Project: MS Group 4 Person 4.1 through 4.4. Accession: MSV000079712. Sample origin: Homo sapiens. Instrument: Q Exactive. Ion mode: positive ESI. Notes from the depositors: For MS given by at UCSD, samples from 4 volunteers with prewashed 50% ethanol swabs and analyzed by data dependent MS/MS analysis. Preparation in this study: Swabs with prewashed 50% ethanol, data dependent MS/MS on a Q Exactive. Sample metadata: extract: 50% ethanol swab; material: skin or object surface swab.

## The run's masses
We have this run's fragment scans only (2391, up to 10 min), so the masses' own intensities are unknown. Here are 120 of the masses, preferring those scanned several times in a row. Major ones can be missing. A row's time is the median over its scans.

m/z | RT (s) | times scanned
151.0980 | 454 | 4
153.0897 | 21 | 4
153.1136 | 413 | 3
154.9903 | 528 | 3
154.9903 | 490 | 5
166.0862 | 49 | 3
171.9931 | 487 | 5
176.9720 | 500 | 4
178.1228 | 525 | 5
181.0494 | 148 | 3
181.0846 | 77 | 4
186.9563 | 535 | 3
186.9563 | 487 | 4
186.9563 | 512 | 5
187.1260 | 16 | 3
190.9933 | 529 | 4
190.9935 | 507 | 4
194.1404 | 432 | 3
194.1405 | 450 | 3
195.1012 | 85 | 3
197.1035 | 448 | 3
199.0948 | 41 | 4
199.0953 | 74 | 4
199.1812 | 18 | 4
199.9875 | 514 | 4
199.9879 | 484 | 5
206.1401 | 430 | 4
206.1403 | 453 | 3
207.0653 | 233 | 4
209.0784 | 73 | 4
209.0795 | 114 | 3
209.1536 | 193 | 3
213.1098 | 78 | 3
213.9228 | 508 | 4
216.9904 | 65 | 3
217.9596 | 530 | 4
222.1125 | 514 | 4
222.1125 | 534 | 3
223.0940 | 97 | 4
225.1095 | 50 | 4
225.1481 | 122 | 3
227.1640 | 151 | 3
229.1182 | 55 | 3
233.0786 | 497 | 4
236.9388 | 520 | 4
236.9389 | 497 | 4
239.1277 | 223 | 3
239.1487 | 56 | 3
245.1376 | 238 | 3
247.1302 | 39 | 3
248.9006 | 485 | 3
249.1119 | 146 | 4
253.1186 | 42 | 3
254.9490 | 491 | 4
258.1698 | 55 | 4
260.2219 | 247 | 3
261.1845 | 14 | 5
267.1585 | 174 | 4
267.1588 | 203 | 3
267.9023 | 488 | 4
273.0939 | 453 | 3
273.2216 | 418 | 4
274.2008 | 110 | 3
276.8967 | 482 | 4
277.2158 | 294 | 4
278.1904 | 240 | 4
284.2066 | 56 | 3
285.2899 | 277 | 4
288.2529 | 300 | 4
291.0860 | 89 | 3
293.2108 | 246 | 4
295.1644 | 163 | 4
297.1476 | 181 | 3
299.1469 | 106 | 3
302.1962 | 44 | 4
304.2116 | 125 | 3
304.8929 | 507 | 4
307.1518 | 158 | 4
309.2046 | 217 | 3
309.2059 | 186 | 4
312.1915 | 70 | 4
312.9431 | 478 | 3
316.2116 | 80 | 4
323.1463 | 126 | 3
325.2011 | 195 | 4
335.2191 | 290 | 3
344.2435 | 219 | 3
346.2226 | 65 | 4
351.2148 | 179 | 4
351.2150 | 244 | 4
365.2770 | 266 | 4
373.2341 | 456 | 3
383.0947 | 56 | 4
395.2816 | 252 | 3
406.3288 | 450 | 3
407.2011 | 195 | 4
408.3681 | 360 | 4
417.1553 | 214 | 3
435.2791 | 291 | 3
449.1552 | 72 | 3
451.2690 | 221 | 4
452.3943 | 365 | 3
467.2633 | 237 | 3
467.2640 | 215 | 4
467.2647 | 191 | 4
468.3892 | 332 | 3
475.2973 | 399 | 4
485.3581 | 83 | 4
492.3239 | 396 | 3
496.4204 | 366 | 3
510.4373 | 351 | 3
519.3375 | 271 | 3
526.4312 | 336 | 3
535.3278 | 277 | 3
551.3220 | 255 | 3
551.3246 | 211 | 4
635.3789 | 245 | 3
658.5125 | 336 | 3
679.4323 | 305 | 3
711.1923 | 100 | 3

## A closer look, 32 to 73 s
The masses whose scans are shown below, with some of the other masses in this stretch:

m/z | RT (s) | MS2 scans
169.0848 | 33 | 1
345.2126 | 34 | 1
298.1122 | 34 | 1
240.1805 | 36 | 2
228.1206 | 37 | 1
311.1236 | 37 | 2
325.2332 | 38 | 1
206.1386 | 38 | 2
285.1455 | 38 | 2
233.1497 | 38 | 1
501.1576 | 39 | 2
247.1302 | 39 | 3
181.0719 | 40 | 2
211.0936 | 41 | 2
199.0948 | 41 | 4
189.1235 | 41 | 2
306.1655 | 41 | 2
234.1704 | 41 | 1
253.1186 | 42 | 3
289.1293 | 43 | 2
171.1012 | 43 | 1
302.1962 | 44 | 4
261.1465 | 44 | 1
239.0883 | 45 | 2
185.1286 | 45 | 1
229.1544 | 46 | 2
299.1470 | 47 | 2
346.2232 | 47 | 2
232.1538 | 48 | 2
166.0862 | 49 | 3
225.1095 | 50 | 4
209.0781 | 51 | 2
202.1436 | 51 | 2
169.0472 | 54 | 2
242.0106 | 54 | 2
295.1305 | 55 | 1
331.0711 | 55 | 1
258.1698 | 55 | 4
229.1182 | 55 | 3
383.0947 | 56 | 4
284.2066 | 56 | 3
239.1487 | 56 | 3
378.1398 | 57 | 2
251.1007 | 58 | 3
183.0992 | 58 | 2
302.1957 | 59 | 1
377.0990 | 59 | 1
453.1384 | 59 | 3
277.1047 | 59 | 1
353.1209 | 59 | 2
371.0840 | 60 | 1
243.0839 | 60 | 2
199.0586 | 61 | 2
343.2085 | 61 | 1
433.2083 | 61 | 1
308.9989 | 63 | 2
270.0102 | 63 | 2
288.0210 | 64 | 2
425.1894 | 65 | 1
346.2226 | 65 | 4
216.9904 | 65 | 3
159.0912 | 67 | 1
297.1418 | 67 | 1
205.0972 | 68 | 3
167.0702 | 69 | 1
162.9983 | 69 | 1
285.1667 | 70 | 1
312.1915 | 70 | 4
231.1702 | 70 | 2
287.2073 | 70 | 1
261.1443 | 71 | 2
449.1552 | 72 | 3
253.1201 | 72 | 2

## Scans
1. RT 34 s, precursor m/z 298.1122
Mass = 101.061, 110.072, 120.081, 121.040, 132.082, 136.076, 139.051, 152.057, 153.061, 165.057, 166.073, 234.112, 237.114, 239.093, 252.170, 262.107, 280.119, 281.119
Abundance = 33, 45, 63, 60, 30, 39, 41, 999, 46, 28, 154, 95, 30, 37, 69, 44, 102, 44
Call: Small ions: 120.081 C8H10N+.

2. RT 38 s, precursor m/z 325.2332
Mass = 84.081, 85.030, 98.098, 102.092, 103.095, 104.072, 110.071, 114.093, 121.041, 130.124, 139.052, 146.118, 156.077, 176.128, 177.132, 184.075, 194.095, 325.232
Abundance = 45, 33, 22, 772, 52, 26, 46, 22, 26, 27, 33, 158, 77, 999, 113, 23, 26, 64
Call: Best ion formula, uncertain: C14H33N2O6+. Another ion of the same compound would help confirm this.

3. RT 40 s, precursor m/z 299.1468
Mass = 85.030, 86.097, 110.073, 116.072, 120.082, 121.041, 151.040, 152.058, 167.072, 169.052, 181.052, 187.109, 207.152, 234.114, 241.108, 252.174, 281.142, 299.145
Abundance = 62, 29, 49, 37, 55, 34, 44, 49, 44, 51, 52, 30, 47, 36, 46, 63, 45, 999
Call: Not annotated.

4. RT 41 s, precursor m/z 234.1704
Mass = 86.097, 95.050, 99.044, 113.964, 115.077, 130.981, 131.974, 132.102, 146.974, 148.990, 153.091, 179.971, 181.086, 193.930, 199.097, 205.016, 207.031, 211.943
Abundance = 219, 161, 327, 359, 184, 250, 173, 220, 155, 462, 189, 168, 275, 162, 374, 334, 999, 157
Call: Best ion formula, uncertain: C11H24NO4+. This spectrum alone may not be enough to confirm it. Some main peaks are unassigned, so the spectrum may be mixed.

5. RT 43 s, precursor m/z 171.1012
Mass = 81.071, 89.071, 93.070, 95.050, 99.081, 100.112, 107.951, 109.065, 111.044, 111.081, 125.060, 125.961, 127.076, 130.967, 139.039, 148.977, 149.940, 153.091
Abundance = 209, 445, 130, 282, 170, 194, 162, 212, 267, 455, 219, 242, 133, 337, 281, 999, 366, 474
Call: Losses from the precursor: H2O to 153.091, C2H6O to 125.060, C2H4O2 to 111.081. Ion C9H15O3+, likely [M+H]+ of C9H14O3; structure open.

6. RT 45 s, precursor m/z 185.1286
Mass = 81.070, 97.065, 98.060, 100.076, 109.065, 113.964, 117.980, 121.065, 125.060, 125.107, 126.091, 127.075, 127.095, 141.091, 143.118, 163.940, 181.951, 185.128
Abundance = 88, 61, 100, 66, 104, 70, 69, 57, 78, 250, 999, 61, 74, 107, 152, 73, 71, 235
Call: Losses from the precursor: C2H2O to 143.118, C2H4O2 to 125.107. Ion C9H17N2O2+, likely [M+H]+ of C9H16N2O2; structure open.
Structure candidates for C9H16N2O2 [M+H]+, most likely first:
  N-[3-(2-oxopyrrolidin-1-yl)propyl]acetamide, CC(=O)NCCCN1CCCC1=O (0.47)
  other (0.53)

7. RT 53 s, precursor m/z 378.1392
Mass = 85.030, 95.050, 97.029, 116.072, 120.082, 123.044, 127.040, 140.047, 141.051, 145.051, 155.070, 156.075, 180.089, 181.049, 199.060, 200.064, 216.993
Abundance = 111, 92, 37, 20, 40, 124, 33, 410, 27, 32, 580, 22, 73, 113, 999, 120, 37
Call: [M+NH4]+ of C15H20O10: Glucosyringic acid, COc1cc(C(=O)O)cc(OC)c1OC1OC(CO)C(O)C(O)C1O, or an isomer much like it. Likely class: Tannins.
Structure candidates for C15H20O10 [M+NH4]+, most likely first:
  Glucosyringic acid, COc1cc(C(=O)O)cc(OC)c1OC1OC(CO)C(O)C(O)C1O (0.40)
  Benzoic acid + 1O, 2MeO, O-Hex, COc1cc(C(=O)OC2OC(CO)C(O)C(O)C2O)cc(OC)c1O (0.12)
  other (0.48)

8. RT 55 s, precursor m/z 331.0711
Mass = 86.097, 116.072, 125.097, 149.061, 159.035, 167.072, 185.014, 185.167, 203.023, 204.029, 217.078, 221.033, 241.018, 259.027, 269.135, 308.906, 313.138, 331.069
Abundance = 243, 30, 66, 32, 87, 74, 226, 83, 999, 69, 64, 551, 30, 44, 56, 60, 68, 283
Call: Losses from the precursor: C6H10O4 to 185.014. Small ions: 86.097 C5H12N+. Possible markers: 86.097 (leucine or isoleucine immonium).

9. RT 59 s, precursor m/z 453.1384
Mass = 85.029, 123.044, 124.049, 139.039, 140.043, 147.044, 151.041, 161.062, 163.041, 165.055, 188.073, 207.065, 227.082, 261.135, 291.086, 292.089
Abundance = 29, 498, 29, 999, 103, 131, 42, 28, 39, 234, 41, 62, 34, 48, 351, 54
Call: Losses from the precursor: C6H10O5 to 291.086. [M+H]+ of C21H24O11; a weak lead is Catechin 7-O-glucopyranoside, OCC1OC(Oc2cc(O)c3c(c2)OC(c2ccc(O)c(O)c2)C(O)C3)C(O)C(O)C1O or something close to it. Likely class: Flavonoids.

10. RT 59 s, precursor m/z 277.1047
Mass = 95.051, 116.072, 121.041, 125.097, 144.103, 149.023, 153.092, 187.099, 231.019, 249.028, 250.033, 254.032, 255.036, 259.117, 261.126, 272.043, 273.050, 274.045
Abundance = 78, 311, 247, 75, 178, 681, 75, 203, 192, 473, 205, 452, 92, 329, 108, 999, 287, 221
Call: No confident match or formula.

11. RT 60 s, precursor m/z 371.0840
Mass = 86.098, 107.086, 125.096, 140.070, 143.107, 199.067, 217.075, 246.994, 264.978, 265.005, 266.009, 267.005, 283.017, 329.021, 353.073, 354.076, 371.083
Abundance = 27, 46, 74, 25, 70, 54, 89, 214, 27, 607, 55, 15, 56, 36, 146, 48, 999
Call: Small ions: 143.107 C8H15O2+, 125.096 C8H13O+, 107.086 C8H11+.

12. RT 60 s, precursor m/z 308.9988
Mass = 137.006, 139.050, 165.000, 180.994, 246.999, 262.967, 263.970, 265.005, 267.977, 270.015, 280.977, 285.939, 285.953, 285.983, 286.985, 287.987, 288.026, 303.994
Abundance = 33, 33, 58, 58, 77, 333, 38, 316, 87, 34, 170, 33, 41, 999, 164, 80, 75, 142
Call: Probably not a sample metabolite as such: iron adduct ion, FeC11H13N2O3S+.

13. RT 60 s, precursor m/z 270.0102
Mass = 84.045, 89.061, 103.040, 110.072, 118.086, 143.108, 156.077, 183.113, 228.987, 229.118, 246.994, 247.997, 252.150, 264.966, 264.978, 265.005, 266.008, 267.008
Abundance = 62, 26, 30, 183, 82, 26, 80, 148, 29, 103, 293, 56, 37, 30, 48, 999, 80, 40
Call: No annotation.

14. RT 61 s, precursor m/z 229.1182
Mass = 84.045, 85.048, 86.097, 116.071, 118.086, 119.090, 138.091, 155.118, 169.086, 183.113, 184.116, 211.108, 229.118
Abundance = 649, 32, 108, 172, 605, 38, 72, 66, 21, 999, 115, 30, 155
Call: Neutral formula C10H16N2O4 ([M+H]+); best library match Pyroglutamylvaline, SMILES CC(C)C(NC(=O)C1CCC(=O)N1)C(=O)O. A positional isomer or stereoisomer could give the same spectrum. Class: Organic acids and derivatives > Carboxylic acids and derivatives.

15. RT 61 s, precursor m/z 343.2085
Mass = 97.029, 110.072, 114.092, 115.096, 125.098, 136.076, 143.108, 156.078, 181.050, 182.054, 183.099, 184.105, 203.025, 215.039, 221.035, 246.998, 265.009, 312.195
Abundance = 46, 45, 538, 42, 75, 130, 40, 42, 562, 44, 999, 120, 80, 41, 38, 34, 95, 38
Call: Best ion formula, uncertain: C16H32NaO6+.

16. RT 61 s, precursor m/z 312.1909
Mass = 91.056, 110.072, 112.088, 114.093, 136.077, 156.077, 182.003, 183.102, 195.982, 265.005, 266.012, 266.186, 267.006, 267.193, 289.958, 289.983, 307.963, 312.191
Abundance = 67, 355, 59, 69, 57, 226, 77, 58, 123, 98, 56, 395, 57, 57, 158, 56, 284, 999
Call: Losses from the precursor: CH2O2 to 266.186. Ion C15H26N3O4+, likely [M+H]+ of C15H25N3O4; structure open.

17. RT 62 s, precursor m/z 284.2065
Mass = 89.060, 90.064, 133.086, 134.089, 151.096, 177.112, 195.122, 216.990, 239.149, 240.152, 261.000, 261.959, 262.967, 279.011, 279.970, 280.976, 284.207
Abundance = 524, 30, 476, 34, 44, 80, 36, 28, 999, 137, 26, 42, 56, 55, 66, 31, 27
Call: Losses from the precursor: C2H7N to 239.149. Tentatively 3,6,9,12,15-Pentaoxaheptadecan-1-ol, CCOCCOCCOCCOCCOCCO (C12H26O6, [M+NH4]+). Likely class: Organooxygen compounds.
Structure candidates for C12H26O6 [M+NH4]+, most likely first:
  3,6,9,12,15-Pentaoxaheptadecan-1-ol, CCOCCOCCOCCOCCOCCO (0.54)
  other (0.46)

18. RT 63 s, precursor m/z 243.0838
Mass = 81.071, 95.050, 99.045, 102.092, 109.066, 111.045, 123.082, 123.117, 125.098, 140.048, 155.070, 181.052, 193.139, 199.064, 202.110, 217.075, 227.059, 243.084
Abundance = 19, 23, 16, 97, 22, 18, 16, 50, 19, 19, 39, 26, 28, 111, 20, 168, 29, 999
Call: Best ion formula, uncertain: C9H16NaO6+. Another ion of the same compound would help confirm this.

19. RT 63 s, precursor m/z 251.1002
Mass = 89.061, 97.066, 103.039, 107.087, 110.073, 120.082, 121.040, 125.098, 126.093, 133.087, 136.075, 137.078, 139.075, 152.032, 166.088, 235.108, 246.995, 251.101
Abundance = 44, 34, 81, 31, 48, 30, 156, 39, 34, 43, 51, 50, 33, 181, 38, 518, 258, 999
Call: Appears at about the same time as scan 14, and the two masses fit one molecule, C10H16N2O4, as [M+H]+ there and [M+Na]+ here. The ion is then C10H16N2NaO4+.

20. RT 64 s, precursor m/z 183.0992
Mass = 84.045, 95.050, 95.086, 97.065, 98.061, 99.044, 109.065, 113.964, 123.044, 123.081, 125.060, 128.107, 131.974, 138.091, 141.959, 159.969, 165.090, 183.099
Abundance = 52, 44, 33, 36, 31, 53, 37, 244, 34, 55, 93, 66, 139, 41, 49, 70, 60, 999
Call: Losses from the precursor: H2O to 165.090. Ion formula C6H11N6O+; adduct and structure open.

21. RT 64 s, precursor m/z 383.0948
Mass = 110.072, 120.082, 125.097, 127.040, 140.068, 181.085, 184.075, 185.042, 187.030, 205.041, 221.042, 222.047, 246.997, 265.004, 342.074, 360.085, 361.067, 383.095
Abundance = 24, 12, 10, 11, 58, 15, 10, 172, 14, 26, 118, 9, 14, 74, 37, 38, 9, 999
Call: Comes out with scan 7, and the two masses fit one molecule, C15H20O10, as [M+NH4]+ there and [M+Na]+ here. From this scan alone: Losses from the precursor: C6H10O5 to 221.042. [M+Na]+ of C15H20O10; a weak lead is COC(=O)c1cc(O)c(OC2OC(CO)C(O)C(O)C2O)c(OC)c1 or something close to it.

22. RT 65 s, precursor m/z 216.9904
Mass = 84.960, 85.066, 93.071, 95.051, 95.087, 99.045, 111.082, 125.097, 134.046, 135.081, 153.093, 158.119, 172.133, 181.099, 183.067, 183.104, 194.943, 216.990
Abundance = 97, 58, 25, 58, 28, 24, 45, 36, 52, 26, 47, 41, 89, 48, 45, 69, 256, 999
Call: No annotation.

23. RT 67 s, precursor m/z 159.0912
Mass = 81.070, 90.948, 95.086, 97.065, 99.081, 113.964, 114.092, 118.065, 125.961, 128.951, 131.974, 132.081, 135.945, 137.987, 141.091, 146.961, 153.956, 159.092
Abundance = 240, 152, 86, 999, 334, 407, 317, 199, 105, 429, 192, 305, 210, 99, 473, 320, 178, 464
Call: Losses from the precursor: HCN to 132.081. Small ions: 132.081 C9H10N+, 114.092 C6H12NO+, 99.081 C6H11O+, 97.065 C6H9O+, 81.070 C6H9+.

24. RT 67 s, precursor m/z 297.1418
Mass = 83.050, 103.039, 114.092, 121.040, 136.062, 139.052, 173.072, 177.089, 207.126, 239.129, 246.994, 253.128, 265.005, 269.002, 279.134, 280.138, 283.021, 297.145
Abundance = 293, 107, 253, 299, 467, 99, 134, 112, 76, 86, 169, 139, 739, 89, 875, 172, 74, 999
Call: Small ions: 136.062 C5H6N5+, 114.092 C6H12NO+, 103.039 C4H7O3+, 83.050 C5H7O+. Possible markers: 136.062 (protonated adenine).

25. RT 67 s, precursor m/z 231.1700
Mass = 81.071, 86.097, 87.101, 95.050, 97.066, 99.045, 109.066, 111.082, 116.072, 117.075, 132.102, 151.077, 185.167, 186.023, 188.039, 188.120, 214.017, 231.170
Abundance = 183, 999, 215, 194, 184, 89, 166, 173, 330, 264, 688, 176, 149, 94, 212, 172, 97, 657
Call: Ion C11H23N2O3+, likely [M+H]+ of C11H22N2O3; structure open.

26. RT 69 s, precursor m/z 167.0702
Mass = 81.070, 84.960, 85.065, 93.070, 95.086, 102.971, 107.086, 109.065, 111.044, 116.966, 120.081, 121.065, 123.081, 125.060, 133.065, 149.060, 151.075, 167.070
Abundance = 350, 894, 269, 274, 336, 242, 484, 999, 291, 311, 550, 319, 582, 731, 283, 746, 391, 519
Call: Losses from the precursor: H2O to 149.060, C2H2O to 125.060, CO2 to 123.081, C3H2O3 to 81.070. Small ions: 125.060 C7H9O2+, 123.081 C8H11O+, 109.065 C7H9O+, 107.086 C8H11+, 81.070 C6H9+.

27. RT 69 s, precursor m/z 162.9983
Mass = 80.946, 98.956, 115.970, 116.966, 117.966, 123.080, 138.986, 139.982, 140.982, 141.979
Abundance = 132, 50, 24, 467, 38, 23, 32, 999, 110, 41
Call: Likely inorganic or metal-containing ion.

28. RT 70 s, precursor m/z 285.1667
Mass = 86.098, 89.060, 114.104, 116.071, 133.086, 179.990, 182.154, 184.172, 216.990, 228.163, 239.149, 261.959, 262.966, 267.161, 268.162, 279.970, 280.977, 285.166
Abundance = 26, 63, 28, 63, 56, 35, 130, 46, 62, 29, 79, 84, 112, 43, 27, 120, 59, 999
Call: Small ions: 133.086 C6H13O3+, 89.060 C4H9O2+. Possible markers: 133.086 (polyethylene glycol unit), 89.060 (polyethylene glycol unit).

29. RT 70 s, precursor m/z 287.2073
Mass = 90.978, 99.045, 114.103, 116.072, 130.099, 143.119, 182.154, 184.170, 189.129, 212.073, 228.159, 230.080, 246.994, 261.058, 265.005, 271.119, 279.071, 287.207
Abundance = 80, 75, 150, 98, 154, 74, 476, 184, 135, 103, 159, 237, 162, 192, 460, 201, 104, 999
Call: Small ions: 114.103 C5H12N3+.

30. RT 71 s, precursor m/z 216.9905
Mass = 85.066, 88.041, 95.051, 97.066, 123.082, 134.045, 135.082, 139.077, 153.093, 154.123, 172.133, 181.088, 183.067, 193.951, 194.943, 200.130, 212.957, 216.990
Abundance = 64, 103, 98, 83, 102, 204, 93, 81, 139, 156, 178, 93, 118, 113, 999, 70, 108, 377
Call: No confident match or formula.

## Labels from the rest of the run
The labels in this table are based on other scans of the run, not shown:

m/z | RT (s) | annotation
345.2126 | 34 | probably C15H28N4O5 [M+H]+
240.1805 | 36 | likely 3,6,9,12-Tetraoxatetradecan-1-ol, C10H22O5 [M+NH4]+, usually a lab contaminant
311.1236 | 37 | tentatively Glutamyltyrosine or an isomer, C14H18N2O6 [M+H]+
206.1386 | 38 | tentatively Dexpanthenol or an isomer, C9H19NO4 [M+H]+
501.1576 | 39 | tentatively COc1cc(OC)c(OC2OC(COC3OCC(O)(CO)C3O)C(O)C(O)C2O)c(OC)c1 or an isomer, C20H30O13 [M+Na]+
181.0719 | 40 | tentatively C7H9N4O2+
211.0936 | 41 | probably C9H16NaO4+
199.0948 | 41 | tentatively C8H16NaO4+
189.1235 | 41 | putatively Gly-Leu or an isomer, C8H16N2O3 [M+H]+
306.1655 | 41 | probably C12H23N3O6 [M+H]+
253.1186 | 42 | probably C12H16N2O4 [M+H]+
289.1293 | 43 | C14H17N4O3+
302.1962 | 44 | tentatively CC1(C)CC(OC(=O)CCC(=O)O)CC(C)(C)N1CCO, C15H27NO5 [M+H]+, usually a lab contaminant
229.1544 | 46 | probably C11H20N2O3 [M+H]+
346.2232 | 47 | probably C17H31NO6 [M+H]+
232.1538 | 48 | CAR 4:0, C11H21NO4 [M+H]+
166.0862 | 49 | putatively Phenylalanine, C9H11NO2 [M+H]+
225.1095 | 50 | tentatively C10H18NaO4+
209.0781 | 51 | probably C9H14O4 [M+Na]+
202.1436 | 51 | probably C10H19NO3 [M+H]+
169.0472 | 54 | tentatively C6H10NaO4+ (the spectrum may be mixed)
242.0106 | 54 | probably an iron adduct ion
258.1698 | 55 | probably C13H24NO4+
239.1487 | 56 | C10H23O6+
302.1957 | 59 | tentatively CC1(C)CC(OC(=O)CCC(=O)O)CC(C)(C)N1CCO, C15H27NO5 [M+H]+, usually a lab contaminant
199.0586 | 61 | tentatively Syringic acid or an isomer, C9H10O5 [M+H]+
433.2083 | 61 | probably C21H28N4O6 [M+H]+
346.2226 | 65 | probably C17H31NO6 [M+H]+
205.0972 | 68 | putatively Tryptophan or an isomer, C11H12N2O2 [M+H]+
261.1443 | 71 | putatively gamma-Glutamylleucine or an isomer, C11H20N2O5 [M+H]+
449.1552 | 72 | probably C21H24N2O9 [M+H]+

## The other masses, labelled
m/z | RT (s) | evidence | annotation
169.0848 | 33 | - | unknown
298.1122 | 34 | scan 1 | unknown
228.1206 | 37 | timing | probably [M+Na]+ of the molecule that gives 206.1386 (tentatively Dexpanthenol or an isomer)
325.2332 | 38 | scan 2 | tentatively C14H33N2O6+
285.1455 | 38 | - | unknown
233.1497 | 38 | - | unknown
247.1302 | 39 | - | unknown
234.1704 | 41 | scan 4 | tentatively C11H24NO4+ (the spectrum may be mixed)
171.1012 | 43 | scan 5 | probably C9H14O3 [M+H]+
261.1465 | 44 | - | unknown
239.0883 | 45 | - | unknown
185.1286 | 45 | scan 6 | probably C9H16N2O2 [M+H]+
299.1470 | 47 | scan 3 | unknown
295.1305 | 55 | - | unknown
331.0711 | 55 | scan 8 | unknown
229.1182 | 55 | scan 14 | putatively Pyroglutamylvaline, C10H16N2O4 [M+H]+
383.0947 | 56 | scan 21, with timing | tentatively COC(=O)c1cc(O)c(OC2OC(CO)C(O)C(O)C2O)c(OC)c1 or an isomer, C15H20O10 [M+Na]+, though it may just be [M+Na]+ of the molecule that gives 378.1398 (Glucosyringic acid or an isomer)
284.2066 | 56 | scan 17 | tentatively 3,6,9,12,15-Pentaoxaheptadecan-1-ol, C12H26O6 [M+NH4]+, usually a lab contaminant
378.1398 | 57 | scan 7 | Glucosyringic acid or an isomer, C15H20O10 [M+NH4]+
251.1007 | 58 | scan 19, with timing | probably [M+Na]+ of the molecule that gives 229.1182 (putatively Pyroglutamylvaline)
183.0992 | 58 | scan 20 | probably C6H11N6O+
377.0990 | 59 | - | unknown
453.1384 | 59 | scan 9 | tentatively Catechin 7-O-glucopyranoside or an isomer, C21H24O11 [M+H]+
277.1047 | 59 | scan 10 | unknown
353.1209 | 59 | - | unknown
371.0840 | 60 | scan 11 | unknown
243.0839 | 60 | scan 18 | tentatively C9H16NaO6+
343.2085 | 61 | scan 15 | tentatively C16H32NaO6+
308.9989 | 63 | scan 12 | probably an iron adduct ion
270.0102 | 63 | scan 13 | unknown
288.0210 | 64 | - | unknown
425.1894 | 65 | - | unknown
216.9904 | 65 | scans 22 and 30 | unknown
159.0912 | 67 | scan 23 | unknown
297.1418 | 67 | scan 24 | unknown
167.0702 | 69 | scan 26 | unknown
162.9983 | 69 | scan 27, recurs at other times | probably an inorganic or metal-containing ion (perhaps background, or a peak's tail)
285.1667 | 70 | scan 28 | unknown
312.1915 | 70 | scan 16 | probably C15H25N3O4 [M+H]+
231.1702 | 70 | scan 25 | probably C11H22N2O3 [M+H]+
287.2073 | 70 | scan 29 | unknown
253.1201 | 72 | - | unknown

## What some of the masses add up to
- At 38 s, 2 masses probably come from one molecule, tentatively Dexpanthenol or an isomer (C9H19NO4): 206.1386 [M+H]+ and 228.1206 [M+Na]+.
- At 55 s, 2 masses probably come from one molecule, putatively Pyroglutamylvaline (C10H16N2O4): 229.1182 [M+H]+ and 251.1007 [M+Na]+.